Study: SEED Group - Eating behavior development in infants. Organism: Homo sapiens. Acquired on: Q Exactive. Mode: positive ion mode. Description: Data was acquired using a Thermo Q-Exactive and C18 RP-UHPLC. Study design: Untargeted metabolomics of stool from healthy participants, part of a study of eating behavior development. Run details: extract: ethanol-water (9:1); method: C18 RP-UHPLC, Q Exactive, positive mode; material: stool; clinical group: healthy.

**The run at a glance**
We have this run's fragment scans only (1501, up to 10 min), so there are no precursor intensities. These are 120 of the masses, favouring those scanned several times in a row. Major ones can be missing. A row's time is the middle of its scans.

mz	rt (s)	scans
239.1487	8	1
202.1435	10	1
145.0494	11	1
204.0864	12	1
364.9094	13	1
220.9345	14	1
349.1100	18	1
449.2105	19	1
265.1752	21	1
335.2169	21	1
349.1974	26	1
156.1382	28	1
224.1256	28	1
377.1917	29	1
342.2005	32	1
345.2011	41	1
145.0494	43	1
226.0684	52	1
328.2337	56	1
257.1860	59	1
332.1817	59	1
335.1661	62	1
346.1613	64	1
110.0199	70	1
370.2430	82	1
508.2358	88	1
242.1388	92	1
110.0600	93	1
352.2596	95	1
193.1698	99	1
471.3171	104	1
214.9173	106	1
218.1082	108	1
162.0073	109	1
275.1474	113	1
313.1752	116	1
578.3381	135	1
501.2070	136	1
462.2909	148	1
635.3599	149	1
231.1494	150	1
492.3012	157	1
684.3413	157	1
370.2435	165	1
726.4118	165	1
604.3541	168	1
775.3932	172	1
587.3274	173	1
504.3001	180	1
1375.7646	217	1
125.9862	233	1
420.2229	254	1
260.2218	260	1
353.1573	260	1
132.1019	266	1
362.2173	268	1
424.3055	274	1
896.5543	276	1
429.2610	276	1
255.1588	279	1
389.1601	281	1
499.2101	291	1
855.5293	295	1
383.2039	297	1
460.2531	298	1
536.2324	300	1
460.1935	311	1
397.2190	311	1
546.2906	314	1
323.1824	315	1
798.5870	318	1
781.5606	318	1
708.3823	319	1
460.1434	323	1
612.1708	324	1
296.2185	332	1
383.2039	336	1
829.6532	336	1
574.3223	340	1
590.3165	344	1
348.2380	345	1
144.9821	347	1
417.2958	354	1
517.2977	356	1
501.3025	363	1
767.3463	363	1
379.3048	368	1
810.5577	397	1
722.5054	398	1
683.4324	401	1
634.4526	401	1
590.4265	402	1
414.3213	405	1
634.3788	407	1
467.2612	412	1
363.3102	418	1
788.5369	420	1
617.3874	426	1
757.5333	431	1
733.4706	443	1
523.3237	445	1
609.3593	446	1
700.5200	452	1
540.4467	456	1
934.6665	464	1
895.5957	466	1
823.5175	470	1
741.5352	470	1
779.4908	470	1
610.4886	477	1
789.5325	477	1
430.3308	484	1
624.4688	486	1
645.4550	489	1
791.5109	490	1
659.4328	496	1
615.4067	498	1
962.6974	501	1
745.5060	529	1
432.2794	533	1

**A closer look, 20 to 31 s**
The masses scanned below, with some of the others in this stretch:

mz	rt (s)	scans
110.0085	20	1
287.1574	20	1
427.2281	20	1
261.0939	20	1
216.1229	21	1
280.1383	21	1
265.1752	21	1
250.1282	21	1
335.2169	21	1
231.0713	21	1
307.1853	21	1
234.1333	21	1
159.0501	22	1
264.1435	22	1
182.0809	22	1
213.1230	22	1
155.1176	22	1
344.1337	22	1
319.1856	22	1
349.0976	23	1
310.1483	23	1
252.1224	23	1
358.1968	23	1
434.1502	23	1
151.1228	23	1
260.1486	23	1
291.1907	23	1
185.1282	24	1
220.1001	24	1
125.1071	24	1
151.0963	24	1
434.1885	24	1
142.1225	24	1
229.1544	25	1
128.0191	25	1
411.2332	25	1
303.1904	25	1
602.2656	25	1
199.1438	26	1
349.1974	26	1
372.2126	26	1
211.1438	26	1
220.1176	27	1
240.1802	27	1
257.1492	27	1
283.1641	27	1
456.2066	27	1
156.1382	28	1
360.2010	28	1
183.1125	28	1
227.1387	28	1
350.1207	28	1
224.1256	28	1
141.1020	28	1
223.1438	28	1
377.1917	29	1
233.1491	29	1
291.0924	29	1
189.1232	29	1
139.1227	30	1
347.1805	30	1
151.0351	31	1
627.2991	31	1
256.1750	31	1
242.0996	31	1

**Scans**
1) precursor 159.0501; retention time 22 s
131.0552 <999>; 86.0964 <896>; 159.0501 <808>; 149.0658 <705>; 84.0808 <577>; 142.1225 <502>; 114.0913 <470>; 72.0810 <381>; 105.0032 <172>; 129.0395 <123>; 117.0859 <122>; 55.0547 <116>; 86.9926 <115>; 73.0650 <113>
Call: Precursor loses CO to 131.0552, CH2O to 129.0395. Formula: undetermined. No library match.

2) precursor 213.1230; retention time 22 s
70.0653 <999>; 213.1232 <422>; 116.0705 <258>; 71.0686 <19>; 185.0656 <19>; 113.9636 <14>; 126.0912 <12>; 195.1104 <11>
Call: Likely Pro-Pro, O=C(O)C1CCCN1C(=O)C1CCCN1 or a close isomer (C10H16N2O3, [M+H]+). Class: Carboxylic acids and derivatives.
Peaks: 213.1232: C10H17N2O3+ (precursor) | 116.0705: C5H10NO2+ (C5H7NO lost) | 70.0653: C4H8N+ (C6H9NO3 lost)

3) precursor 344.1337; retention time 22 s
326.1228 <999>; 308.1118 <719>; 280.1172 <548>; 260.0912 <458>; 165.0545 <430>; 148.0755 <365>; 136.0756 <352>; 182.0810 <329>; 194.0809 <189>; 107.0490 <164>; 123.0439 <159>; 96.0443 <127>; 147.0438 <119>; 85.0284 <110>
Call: C15H22NO8+; most likely C15H21NO8 as [M+H]+. No structure assigned. Class: Carboxylic acids and derivatives.
Peaks: 326.1228: C15H20NO7+ (H2O lost) | 308.1118: C15H18NO6+ (2 H2O lost) | 280.1172: C14H18NO5+ (CH2O2 + H2O lost) | 260.0912: C14H14NO4+ | 194.0809: C10H12NO3+ (C5H10O5 lost) | 182.0810: C9H12NO3+ (C6H10O5 lost) | 165.0545: C9H9O3+ (C6H13NO5 lost) | 148.0755: C9H10NO+ (C6H12O7 lost) | 147.0438: C9H7O2+ (C6H15NO6 lost) | 136.0756: C8H10NO+ | 123.0439: C7H7O2+ | 107.0490: C7H7O+ | 96.0443: C5H6NO+ | 85.0284: C4H5O2+
Structure candidates for C15H21NO8 [M+H]+, most likely first: N-(1-deoxy-fructopyranos-1-yl)-tyrosine betaine, O=C(O)C(Cc1ccc(O)cc1)NCC1(O)OCC(O)C(O)C1O, p=0.18 | N-Fructosyl tyrosine, O=C(O)C(Cc1ccc(O)cc1)NCC1(O)OC(CO)C(O)C1O, p=0.17 | O=C(O)C(Cc1ccc(O)cc1)NCC(=O)C(O)C(O)C(O)CO, p=0.03 | none of these, p=0.62

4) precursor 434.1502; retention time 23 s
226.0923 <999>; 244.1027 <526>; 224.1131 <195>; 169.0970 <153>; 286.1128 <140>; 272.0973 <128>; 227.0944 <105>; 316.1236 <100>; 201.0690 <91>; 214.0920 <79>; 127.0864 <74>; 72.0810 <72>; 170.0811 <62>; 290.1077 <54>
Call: Precursor loses C6H10O5 to 272.0973. Low-mass fragments fit 170.0811 C8H12NO3+, 169.0970 C8H13N2O2+, 127.0864 C6H11N2O+, 72.0810 C4H10N+. Formula: undetermined. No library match.

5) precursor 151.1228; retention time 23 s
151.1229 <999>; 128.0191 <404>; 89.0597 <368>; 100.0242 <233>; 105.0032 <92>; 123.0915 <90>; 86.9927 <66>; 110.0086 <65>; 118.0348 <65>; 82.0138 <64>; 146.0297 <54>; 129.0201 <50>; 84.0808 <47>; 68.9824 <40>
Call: Best ion formula, uncertain: C9H15N2+. This ion alone may not settle the call.

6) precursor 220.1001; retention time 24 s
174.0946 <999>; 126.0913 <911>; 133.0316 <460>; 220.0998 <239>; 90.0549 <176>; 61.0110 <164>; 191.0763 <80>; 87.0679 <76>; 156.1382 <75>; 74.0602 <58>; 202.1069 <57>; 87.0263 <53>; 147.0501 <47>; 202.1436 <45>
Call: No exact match. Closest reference: Methionine, CSCCC(N)C(=O)O ([M+H]+ 150.0583), shifted by +70.0419 (+C4H6O). 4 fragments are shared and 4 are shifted. Ion C9H18NO3S+, neutral C9H17NO3S. Treat the relationship as a lead only.
Peaks: 220.0998: C9H18NO3S+ (precursor) | 174.0946: C8H16NOS+ (CH2O2 lost) | 133.0316: C5H9O2S+ (C4H9NO lost) | 126.0913: C7H12NO+ (C2H6O2S lost) | 87.0263: C4H7S+ (C5H11NO3 lost) | 61.0110: C2H5S+ (C7H13NO3 lost)

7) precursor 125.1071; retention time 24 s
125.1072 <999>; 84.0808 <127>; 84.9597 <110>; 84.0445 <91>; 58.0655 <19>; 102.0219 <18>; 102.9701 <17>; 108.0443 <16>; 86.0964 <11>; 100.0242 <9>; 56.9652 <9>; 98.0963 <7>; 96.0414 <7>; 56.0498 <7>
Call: Ion formula C7H13N2+; adduct and structure open.

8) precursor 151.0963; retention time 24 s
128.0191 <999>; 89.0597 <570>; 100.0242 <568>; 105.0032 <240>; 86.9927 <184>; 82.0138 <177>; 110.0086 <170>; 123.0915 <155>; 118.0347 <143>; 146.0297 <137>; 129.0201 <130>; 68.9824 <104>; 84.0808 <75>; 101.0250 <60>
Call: Ion formula C6H15O4+; adduct and structure open. Some main peaks are unassigned, so the spectrum may be mixed.

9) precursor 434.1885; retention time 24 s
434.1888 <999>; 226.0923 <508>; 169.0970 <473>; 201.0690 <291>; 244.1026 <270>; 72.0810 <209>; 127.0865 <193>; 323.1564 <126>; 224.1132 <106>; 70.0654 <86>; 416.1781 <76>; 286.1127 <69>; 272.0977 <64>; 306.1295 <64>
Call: C17H32N5O4S2+; most likely C17H31N5O4S2 as [M+H]+. No structure assigned. A better scan would help confirm this.
Peaks: 434.1888: C17H32N5O4S2+ (precursor) | 416.1781: C17H30N5O3S2+ (H2O lost) | 323.1564: C12H27N4O2S2+ (C5H5NO2 lost) | 306.1295: C12H24N3O2S2+ (C5H8N2O2 lost) | 286.1127: C14H16N5S+ | 272.0977: C9H22NO4S2+ (C8H10N4 lost) | 244.1026: C14H16N2S+• | 226.0923: C8H20NO2S2+ | 169.0970: C8H13N2O2+ | 127.0865: C6H11N2O+ | 72.0810: C4H10N+ | 70.0654: C4H8N+

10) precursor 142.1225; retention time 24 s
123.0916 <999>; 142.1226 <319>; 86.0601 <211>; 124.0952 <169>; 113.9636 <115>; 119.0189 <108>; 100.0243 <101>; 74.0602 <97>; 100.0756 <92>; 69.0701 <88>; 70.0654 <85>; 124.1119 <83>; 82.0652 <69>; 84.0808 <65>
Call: C8H16NO+; most likely C8H15NO as [M+H]+. No structure assigned. Some main peaks are unassigned, so the spectrum may be mixed.

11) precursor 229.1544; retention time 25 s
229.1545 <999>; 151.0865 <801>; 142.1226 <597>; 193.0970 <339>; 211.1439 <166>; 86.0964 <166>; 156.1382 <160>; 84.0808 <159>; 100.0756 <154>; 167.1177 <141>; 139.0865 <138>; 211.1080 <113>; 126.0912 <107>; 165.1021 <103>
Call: Best ion formula, uncertain: C11H21N2O3+.
Peaks: 229.1545: C11H21N2O3+ (precursor) | 211.1439: C11H19N2O2+ (H2O lost) | 167.1177: C9H15N2O+ (C2H6O2 lost) | 165.1021: C9H13N2O+ | 156.1382: C9H18NO+ (C2H3NO2 lost) | 151.0865: C8H11N2O+ | 142.1226: C8H16NO+ (C3H5NO2 lost) | 139.0865: C7H11N2O+ (C4H10O2 lost) | 126.0912: C7H12NO+ (C4H9NO2 lost) | 100.0756: C5H10NO+ (C6H11NO2 lost) | 86.0964: C5H12N+ (C6H9NO3 lost) | 84.0808: C5H10N+ (C6H11NO3 lost)

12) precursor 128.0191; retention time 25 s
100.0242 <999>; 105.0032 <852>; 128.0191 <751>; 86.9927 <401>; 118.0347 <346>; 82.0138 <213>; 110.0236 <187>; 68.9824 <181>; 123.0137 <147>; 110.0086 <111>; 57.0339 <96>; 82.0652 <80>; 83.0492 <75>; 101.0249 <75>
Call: Likely magnesium adduct ion: MgC3H6NO3+.

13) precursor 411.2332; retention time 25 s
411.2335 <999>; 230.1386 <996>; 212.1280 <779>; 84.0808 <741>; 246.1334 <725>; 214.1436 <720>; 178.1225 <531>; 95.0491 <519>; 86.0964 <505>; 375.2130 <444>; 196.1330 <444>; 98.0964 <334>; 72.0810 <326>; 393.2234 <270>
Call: C17H35N2O9+; most likely C17H34N2O9 as [M+H]+. No structure assigned.
Peaks: 411.2335: C17H35N2O9+ (precursor) | 393.2234: C17H33N2O8+ (H2O lost) | 375.2130: C17H31N2O7+ (2 H2O lost) | 246.1334: C11H20NO5+ (C6H15NO4 lost) | 230.1386: C11H20NO4+ (C6H15NO5 lost) | 214.1436: C11H20NO3+ (C6H15NO6 lost) | 212.1280: C11H18NO3+ | 196.1330: C11H18NO2+ | 178.1225: C11H16NO+ | 98.0964: C6H12N+ | 95.0491: C6H7O+ | 86.0964: C5H12N+ | 84.0808: C5H10N+ | 72.0810: C4H10N+

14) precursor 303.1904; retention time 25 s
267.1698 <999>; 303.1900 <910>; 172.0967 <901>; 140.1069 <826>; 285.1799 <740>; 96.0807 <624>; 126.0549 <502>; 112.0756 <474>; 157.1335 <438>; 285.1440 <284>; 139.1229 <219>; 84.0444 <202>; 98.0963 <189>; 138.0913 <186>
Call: Best ion formula, uncertain: C14H27N2O5+. A better scan would help confirm this.
Peaks: 303.1900: C14H27N2O5+ (precursor) | 285.1799: C14H25N2O4+ (H2O lost) | 267.1698: C14H23N2O3+ (2 H2O lost) | 172.0967: C8H14NO3+ (C6H13NO2 lost) | 157.1335: C8H17N2O+ (C6H10O4 lost) | 140.1069: C8H14NO+ (C6H13NO4 lost) | 139.1229: C8H15N2+ (C6H12O5 lost) | 138.0913: C8H12NO+ (C6H15NO4 lost) | 126.0549: C6H8NO2+ (C8H19NO3 lost) | 112.0756: C6H10NO+ (C8H17NO4 lost) | 98.0963: C6H12N+ | 96.0807: C6H10N+ | 84.0444: C4H6NO+

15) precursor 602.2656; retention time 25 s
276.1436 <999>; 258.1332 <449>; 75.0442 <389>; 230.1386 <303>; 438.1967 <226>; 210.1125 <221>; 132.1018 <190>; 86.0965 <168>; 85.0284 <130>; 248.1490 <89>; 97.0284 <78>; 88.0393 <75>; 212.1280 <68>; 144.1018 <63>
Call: Ion formula C24H44NO16+; adduct and structure open.
Peaks: 438.1967: C18H32NO11+ (C6H12O5 lost) | 276.1436: C12H22NO6+ | 258.1332: C12H20NO5+ | 248.1490: C11H22NO5+ | 230.1386: C11H20NO4+ | 212.1280: C11H18NO3+ | 210.1125: C11H16NO3+ | 144.1018: C7H14NO2+ | 132.1018: C6H14NO2+ | 97.0284: C5H5O2+ | 88.0393: C3H6NO2+ | 86.0965: C5H12N+ | 85.0284: C4H5O2+ | 75.0442: C3H7O2+

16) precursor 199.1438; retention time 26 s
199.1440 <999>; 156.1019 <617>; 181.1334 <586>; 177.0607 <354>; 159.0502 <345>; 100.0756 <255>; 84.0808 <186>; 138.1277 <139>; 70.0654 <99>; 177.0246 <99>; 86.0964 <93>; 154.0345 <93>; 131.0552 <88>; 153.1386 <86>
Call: C10H19N2O2+; most likely C10H18N2O2 as [M+H]+. No structure assigned.
Peaks: 199.1440: C10H19N2O2+ (precursor) | 181.1334: C10H17N2O+ (H2O lost) | 156.1019: C8H14NO2+ (C2H5N lost) | 153.1386: C9H17N2+ (CH2O2 lost) | 138.1277: C9H16N+ (CH3NO2 lost) | 100.0756: C5H10NO+ (C5H9NO lost) | 86.0964: C5H12N+ (C5H7NO2 lost) | 84.0808: C5H10N+ (C5H9NO2 lost) | 70.0654: C4H8N+ (C6H11NO2 lost)

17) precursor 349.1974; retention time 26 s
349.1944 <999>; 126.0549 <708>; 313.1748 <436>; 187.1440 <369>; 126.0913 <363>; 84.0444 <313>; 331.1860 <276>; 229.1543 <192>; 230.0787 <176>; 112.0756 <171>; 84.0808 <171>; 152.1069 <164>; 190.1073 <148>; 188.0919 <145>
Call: Precursor loses H2O to 331.1860, C6H10O5 to 187.1440. Candidate ion formulas, none certain: C15H29N2O7+ 0.83. Top candidate: [M+H]+ of C15H28N2O7. Assuming C15H29N2O7+: assigned ions: 331.1860 C15H27N2O6+, 313.1748 C15H25N2O5+, 229.1543 C11H21N2O3+, 190.1073 C8H16NO4+, 188.0919 C8H14NO4+, 187.1440 C9H19N2O2+, 152.1069 C9H14NO+, 126.0913 C7H12NO+, 126.0549 C6H8NO2+, 112.0756 C6H10NO+, 84.0808 C5H10N+, 84.0444 C4H6NO+. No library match.

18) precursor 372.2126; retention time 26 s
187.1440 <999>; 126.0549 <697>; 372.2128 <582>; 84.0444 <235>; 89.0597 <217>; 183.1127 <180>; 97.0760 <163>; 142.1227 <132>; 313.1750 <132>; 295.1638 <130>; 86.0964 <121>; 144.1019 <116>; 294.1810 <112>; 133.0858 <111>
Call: Ion formula C17H30N3O6+; adduct and structure open.
Peaks: 372.2128: C17H30N3O6+ (precursor) | 313.1750: C15H25N2O5+ (C2H5NO lost) | 295.1638: C15H23N2O4+ (C2H7NO2 lost) | 294.1810: C15H24N3O3+ (C2H6O3 lost) | 187.1440: C9H19N2O2+ (C8H11NO4 lost) | 183.1127: C9H15N2O2+ (C8H15NO4 lost) | 144.1019: C7H14NO2+ | 142.1227: C8H16NO+ | 126.0549: C6H8NO2+ | 97.0760: C5H9N2+ | 89.0597: C4H9O2+ | 86.0964: C5H12N+ | 84.0444: C4H6NO+

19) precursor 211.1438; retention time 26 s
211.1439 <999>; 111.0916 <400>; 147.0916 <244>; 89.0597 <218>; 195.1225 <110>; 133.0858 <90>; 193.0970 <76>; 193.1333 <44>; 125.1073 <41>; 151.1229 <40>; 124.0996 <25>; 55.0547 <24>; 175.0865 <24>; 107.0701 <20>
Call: C11H19N2O2+; most likely C11H18N2O2 as [M+H]+. No structure assigned.
Peaks: 211.1439: C11H19N2O2+ (precursor) | 193.1333: C11H17N2O+ (H2O lost) | 151.1229: C9H15N2+ (C2H4O2 lost) | 147.0916: C9H11N2+ | 125.1073: C7H13N2+ (C4H6O2 lost) | 111.0916: C6H11N2+ (C5H8O2 lost) | 55.0547: C4H7+ (C7H12N2O2 lost)

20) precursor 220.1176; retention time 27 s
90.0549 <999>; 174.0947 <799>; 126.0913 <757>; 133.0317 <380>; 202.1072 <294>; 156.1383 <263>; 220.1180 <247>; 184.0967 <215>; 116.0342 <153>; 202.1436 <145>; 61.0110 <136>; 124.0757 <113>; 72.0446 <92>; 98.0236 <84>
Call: Likely pantothenic acid, CC(C)(CO)C(O)C(=O)NCCC(=O)O or a close isomer (C9H17NO5, [M+H]+).
Peaks: 220.1180: C9H18NO5+ (precursor) | 202.1072: C9H16NO4+ (H2O lost) | 184.0967: C9H14NO3+ (2 H2O lost) | 126.0913: C7H12NO+ (C2H6O4 lost) | 124.0757: C7H10NO+ | 116.0342: C4H6NO3+ (C5H12O2 lost) | 98.0236: C4H4NO2+ | 90.0549: C3H8NO2+ (C6H10O3 lost) | 72.0446: C3H6NO+ (C6H12O4 lost)
Structure candidates for C9H17NO5 [M+H]+, most likely first: pantothenic acid, CC(C)(CO)C(O)C(=O)NCCC(=O)O, p=0.46 | none of these, p=0.54

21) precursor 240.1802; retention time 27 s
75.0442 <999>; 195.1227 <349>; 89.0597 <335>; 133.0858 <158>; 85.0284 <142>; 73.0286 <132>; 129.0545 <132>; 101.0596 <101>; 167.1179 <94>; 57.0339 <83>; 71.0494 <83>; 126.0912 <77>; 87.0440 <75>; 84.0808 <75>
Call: C10H26NO5+; most likely C10H22O5 as [M+NH4]+. No structure assigned. Class: Organooxygen compounds. A better scan would help confirm this.
Peaks: 195.1227: C8H19O5+ (C2H7N lost) | 129.0545: C6H9O3+ | 101.0596: C5H9O2+ | 89.0597: C4H9O2+ | 87.0440: C4H7O2+ | 85.0284: C4H5O2+ | 75.0442: C3H7O2+ | 73.0286: C3H5O2+ | 71.0494: C4H7O+ | 57.0339: C3H5O+
Structure candidates for C10H22O5 [M+NH4]+, most likely first: 3,6,9,12-Tetraoxatetradecan-1-ol, CCOCCOCCOCCOCCO, p=0.39 | none of these, p=0.61

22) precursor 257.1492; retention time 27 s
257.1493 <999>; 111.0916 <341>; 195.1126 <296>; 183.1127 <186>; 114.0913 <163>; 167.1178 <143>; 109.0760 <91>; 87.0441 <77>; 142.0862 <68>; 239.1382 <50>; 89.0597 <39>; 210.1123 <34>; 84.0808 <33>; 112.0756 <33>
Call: C12H21N2O4+; most likely C12H20N2O4 as [M+H]+. No structure assigned.
Peaks: 257.1493: C12H21N2O4+ (precursor) | 239.1382: C12H19N2O3+ (H2O lost) | 210.1123: C11H16NO3+ (CH5NO lost) | 195.1126: C10H15N2O2+ (C2H6O2 lost) | 183.1127: C9H15N2O2+ (C3H6O2 lost) | 167.1178: C9H15N2O+ (C3H6O3 lost) | 142.0862: C7H12NO2+ (C5H9NO2 lost) | 114.0913: C6H12NO+ (C6H9NO3 lost) | 112.0756: C6H10NO+ (C6H11NO3 lost) | 111.0916: C6H11N2+ (C6H10O4 lost) | 109.0760: C6H9N2+ (C6H12O4 lost) | 89.0597: C4H9O2+ (C8H12N2O2 lost) | 87.0441: C4H7O2+ (C8H14N2O2 lost) | 84.0808: C5H10N+ (C7H11NO4 lost)

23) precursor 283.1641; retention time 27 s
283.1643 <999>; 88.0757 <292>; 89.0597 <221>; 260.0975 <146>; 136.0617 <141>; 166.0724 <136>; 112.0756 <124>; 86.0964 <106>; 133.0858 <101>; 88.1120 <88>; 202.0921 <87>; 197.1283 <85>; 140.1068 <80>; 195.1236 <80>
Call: Low-mass fragments fit 166.0724 C6H8N5O+, 140.1068 C8H14NO+, 136.0617 C5H6N5+, 112.0756 C6H10NO+, 89.0597 C4H9O2+, 88.1120 C5H14N+, 88.0757 C4H10NO+, 86.0964 C5H12N+. Often a marker: 136.0617 (protonated adenine), 89.0597 (polyethylene glycol unit), 86.0964 (leucine or isoleucine immonium); isomers are possible. Formula: undetermined. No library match.

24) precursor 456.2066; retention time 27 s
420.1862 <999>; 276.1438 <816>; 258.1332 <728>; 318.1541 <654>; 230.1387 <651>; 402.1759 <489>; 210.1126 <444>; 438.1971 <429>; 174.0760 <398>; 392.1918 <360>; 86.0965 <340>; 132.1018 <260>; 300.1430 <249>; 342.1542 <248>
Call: Ion formula C18H34NO12+; adduct and structure open. Class: Carboxylic acids and derivatives.
Peaks: 438.1971: C18H32NO11+ (H2O lost) | 420.1862: C18H30NO10+ (2 H2O lost) | 402.1759: C18H28NO9+ (3 H2O lost) | 392.1918: C17H30NO9+ (CH2O2 + H2O lost) | 342.1542: C16H24NO7+ | 318.1541: C14H24NO7+ (C4H10O5 lost) | 276.1438: C12H22NO6+ (C6H12O6 lost) | 258.1332: C12H20NO5+ (C6H14O7 lost) | 230.1387: C11H20NO4+ | 210.1126: C11H16NO3+ | 174.0760: C7H12NO4+ | 132.1018: C6H14NO2+ | 86.0965: C5H12N+

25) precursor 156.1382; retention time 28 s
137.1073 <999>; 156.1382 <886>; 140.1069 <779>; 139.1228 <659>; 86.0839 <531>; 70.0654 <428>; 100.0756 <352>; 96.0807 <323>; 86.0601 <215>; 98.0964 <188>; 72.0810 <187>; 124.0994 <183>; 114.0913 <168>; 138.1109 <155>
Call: C9H18NO+; most likely C9H17NO as [M+H]+. No structure assigned.
Peaks: 156.1382: C9H18NO+ (precursor) | 140.1069: C8H14NO+ (CH4 lost) | 114.0913: C6H12NO+ (C3H6 lost) | 100.0756: C5H10NO+ (C4H8 lost) | 98.0964: C6H12N+ (C3H6O lost) | 96.0807: C6H10N+ (C3H8O lost) | 86.0601: C4H8NO+ (C5H10 lost) | 72.0810: C4H10N+ (C5H8O lost) | 70.0654: C4H8N+ (C5H10O lost)

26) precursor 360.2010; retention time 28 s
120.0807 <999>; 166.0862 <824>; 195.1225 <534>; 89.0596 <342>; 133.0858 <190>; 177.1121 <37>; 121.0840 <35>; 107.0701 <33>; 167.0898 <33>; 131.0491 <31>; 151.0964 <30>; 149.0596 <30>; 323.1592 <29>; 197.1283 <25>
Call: Candidate ion formulas, none certain: C17H30NO7+ 0.68. Assuming C17H30NO7+: peaks explained: 195.1225 C8H19O5+, 166.0862 C9H12NO2+, 89.0596 C4H9O2+. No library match.

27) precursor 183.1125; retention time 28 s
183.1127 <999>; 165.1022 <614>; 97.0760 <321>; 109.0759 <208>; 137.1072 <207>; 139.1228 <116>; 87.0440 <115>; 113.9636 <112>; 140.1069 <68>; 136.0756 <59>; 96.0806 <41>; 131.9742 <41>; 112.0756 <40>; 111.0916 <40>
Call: Ion formula C9H15N2O2+; adduct and structure open.
Peaks: 183.1127: C9H15N2O2+ (precursor) | 165.1022: C9H13N2O+ (H2O lost) | 140.1069: C8H14NO+ (HNCO lost) | 139.1228: C8H15N2+ (CO2 lost) | 137.1072: C8H13N2+ (CH2O2 lost) | 136.0756: C8H10NO+ (CH5NO lost) | 112.0756: C6H10NO+ (C3H5NO lost) | 111.0916: C6H11N2+ (C3H4O2 lost) | 109.0759: C6H9N2+ (C3H6O2 lost) | 97.0760: C5H9N2+ (C4H6O2 lost) | 96.0806: C6H10N+ (C3H5NO2 lost) | 87.0440: C4H7O2+ (C5H8N2 lost)

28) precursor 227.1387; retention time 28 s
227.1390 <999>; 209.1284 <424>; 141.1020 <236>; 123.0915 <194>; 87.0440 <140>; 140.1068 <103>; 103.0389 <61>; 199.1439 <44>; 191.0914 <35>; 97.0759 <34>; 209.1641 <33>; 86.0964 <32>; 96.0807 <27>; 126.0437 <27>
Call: C11H19N2O3+; most likely C11H18N2O3 as [M+H]+. No structure assigned.
Peaks: 227.1390: C11H19N2O3+ (precursor) | 209.1284: C11H17N2O2+ (H2O lost) | 199.1439: C10H19N2O2+ (CO lost) | 141.1020: C7H13N2O+ (C4H6O2 lost) | 140.1068: C8H14NO+ (C3H5NO2 lost) | 123.0915: C7H11N2+ (C4H8O3 lost) | 103.0389: C4H7O3+ (C7H12N2 lost) | 97.0759: C5H9N2+ (C6H10O3 lost) | 96.0807: C6H10N+ (C5H9NO3 lost) | 87.0440: C4H7O2+ (C7H12N2O lost) | 86.0964: C5H12N+ (C6H7NO3 lost)

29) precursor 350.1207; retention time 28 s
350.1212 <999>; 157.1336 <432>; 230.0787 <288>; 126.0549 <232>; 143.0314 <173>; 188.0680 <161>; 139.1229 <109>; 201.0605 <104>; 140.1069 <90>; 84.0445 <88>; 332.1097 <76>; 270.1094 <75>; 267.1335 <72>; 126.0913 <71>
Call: Best ion formula, uncertain: C15H21NNaO7+. A better scan would help confirm this.
Peaks: 350.1212: C15H21NNaO7+ (precursor) | 332.1097: C15H19NNaO6+ (H2O lost) | 270.1094: C14H17NNaO3+ (CH4O4 lost) | 230.0787: C11H13NNaO3+ (C4H8O4 lost) | 188.0680: C9H11NNaO2+ (C6H10O5 lost) | 143.0314: C4H8NaO4+ | 140.1069: C8H14NO+ | 126.0913: C7H12NO+ | 126.0549: C6H8NO2+ | 84.0445: C4H6NO+

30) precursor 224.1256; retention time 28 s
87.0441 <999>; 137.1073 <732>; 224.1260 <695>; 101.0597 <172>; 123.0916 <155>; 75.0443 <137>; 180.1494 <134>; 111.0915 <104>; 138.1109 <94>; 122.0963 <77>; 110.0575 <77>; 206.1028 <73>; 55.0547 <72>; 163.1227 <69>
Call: Ion formula C10H19NNaO3+; adduct and structure open. This ion alone may not settle the call.
Peaks: 224.1260: C10H19NNaO3+ (precursor) | 122.0963: C8H12N+ | 110.0575: C4H9NNaO+ (C6H10O2 lost) | 101.0597: C5H9O2+ (C5H10NNaO lost) | 87.0441: C4H7O2+ (C6H12NNaO lost) | 75.0443: C3H7O2+ (C7H12NNaO lost) | 55.0547: C4H7+ (C6H12NNaO3 lost)

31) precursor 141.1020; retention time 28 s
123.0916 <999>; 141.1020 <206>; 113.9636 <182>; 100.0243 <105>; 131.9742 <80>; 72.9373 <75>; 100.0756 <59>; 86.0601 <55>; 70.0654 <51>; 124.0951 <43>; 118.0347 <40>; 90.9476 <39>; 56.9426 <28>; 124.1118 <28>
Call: C7H13N2O+; most likely C7H12N2O as [M+H]+. No structure assigned.
Peaks: 141.1020: C7H13N2O+ (precursor) | 123.0916: C7H11N2+ (H2O lost) | 100.0756: C5H10NO+ (C2H3N lost) | 86.0601: C4H8NO+ (C3H5N lost) | 70.0654: C4H8N+ (C3H5NO lost)

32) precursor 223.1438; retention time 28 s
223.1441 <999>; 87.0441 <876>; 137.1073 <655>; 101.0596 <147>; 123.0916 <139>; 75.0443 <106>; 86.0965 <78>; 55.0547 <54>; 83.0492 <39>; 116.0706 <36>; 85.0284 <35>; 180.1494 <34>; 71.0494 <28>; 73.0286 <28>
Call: Ion formula C12H19N2O2+; adduct and structure open.
Peaks: 223.1441: C12H19N2O2+ (precursor) | 137.1073: C8H13N2+ (C4H6O2 lost) | 123.0916: C7H11N2+ (C5H8O2 lost) | 116.0706: C5H10NO2+ (C7H9N lost) | 101.0596: C5H9O2+ (C7H10N2 lost) | 87.0441: C4H7O2+ (C8H12N2 lost) | 86.0965: C5H12N+ (C7H7NO2 lost) | 83.0492: C5H7O+ (C7H12N2O lost) | 75.0443: C3H7O2+ (C9H12N2 lost) | 55.0547: C4H7+ (C8H12N2O2 lost)

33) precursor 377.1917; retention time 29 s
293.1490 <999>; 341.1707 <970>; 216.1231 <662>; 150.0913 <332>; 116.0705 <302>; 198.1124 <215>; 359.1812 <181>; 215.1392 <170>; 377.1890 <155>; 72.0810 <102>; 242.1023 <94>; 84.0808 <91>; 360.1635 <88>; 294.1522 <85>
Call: C16H29N2O8+; most likely C16H28N2O8 as [M+H]+. No structure assigned. Class: Carboxylic acids and derivatives.
Peaks: 377.1890: C16H29N2O8+ (precursor) | 359.1812: C16H27N2O7+ (H2O lost) | 341.1707: C16H25N2O6+ (2 H2O lost) | 293.1490: C15H21N2O4+ | 242.1023: C11H16NO5+ (C5H13NO3 lost) | 216.1231: C10H18NO4+ (C6H11NO4 lost) | 215.1392: C10H19N2O3+ (C6H10O5 lost) | 198.1124: C10H16NO3+ (C6H13NO5 lost) | 150.0913: C9H12NO+ | 116.0705: C5H10NO2+ | 84.0808: C5H10N+ | 72.0810: C4H10N+
Structure candidates for C16H28N2O8 [M+H]+, most likely first: CC(C)C(NCC(=O)C(O)C(O)C(O)CO)C(=O)N1CCCC1C(=O)O (in silico), p=0.09 | CC(C)C(NCC1(O)OC(CO)C(O)C1O)C(=O)N1CCCC1C(=O)O (in silico), p=0.05 | none of these, p=0.86

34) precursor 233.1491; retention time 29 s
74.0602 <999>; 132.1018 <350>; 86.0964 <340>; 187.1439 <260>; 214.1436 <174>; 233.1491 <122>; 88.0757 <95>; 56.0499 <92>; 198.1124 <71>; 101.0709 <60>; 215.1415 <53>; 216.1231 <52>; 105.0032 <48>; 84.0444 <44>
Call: C10H21N2O4+; most likely C10H20N2O4 as [M+H]+. No structure assigned. Class: Carboxylic acids and derivatives.
Peaks: 233.1491: C10H21N2O4+ (precursor) | 216.1231: C10H18NO4+ (NH3 lost) | 198.1124: C10H16NO3+ (H2O + NH3 lost) | 187.1439: C9H19N2O2+ (CH2O2 lost) | 132.1018: C6H14NO2+ (C4H7NO2 lost) | 101.0709: C4H9N2O+ (C6H12O3 lost) | 88.0757: C4H10NO+ (C6H11NO3 lost) | 86.0964: C5H12N+ (C5H9NO4 lost) | 84.0444: C4H6NO+ (C6H15NO3 lost) | 74.0602: C3H8NO+ (C7H13NO3 lost) | 56.0499: C3H6N+ (C7H15NO4 lost)

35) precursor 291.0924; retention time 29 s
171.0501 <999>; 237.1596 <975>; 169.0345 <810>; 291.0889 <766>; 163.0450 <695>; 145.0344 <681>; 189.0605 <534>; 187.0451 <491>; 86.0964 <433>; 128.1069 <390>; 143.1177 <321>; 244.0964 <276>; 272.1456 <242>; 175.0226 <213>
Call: Precursor loses C6H10O4 to 145.0344. Low-mass fragments fit 86.0964 C5H12N+. Often a marker: 86.0964 (leucine or isoleucine immonium); isomers are possible. Formula: undetermined. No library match.

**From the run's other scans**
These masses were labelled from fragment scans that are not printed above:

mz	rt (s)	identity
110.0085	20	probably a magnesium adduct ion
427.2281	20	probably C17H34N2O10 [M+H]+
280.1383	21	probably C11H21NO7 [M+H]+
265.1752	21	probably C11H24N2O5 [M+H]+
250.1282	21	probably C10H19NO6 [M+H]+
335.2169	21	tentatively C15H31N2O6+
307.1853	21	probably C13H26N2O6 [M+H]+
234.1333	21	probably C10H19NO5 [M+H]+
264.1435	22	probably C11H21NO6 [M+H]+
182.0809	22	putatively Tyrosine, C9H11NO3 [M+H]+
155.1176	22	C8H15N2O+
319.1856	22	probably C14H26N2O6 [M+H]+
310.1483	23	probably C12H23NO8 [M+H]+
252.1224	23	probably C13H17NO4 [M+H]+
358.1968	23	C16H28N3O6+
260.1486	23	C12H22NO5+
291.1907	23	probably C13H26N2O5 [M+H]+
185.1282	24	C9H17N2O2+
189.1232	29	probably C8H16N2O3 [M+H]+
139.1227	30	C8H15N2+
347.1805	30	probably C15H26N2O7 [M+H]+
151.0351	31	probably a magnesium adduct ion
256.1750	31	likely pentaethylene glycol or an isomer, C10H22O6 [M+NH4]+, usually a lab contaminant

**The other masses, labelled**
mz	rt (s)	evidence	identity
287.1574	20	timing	probably [M+Na]+ of the molecule that gives 265.1752 (C11H24N2O5)
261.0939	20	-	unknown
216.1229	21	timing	probably [M+H-H2O]+ of the molecule that gives 234.1333 (C10H19NO5)
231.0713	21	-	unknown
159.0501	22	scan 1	unknown
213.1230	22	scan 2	likely Pro-Pro or an isomer, C10H16N2O3 [M+H]+
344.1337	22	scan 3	probably C15H21NO8 [M+H]+
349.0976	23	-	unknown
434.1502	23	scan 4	unknown
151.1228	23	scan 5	tentatively C9H15N2+
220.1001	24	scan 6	probably C9H17NO3S [M+H]+
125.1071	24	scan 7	probably C7H13N2+
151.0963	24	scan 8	probably C6H15O4+ (the spectrum may be mixed)
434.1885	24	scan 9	probably C17H31N5O4S2 [M+H]+
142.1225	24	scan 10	probably C8H15NO [M+H]+ (the spectrum may be mixed)
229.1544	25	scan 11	tentatively C11H21N2O3+
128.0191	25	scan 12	probably a magnesium adduct ion
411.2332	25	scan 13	probably C17H34N2O9 [M+H]+
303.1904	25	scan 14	tentatively C14H27N2O5+
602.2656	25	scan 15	C24H44NO16+
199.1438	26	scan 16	probably C10H18N2O2 [M+H]+
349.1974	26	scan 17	unknown
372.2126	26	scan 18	C17H30N3O6+
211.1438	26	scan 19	probably C11H18N2O2 [M+H]+
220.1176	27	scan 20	likely pantothenic acid or an isomer, C9H17NO5 [M+H]+
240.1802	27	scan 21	probably C10H22O5 [M+NH4]+
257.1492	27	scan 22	probably C12H20N2O4 [M+H]+
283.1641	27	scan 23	unknown
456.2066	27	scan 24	C18H34NO12+
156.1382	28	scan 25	probably C9H17NO [M+H]+
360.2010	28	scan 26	unknown
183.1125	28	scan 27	C9H15N2O2+
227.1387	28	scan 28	probably C11H18N2O3 [M+H]+
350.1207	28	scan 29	tentatively C15H21NNaO7+
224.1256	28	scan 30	probably C10H19NNaO3+
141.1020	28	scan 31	probably C7H12N2O [M+H]+
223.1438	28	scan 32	C12H19N2O2+
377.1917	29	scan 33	probably C16H28N2O8 [M+H]+
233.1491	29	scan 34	probably C10H20N2O4 [M+H]+
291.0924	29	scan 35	unknown
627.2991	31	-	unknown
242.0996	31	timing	probably [M+Na]+ of the molecule that gives 220.1176 (likely pantothenic acid or an isomer)

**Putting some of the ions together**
- At 21 s, 2 masses probably come from one molecule, C11H24N2O5: 265.1752 [M+H]+ and 287.1574 [M+Na]+.
- At 21 s, 2 masses probably come from one molecule, C10H19NO5: 234.1333 [M+H]+ and 216.1229 [M+H-H2O]+.
- At 27 s, 2 masses probably come from one molecule, likely pantothenic acid or an isomer (C9H17NO5): 220.1176 [M+H]+ and 242.0996 [M+Na]+.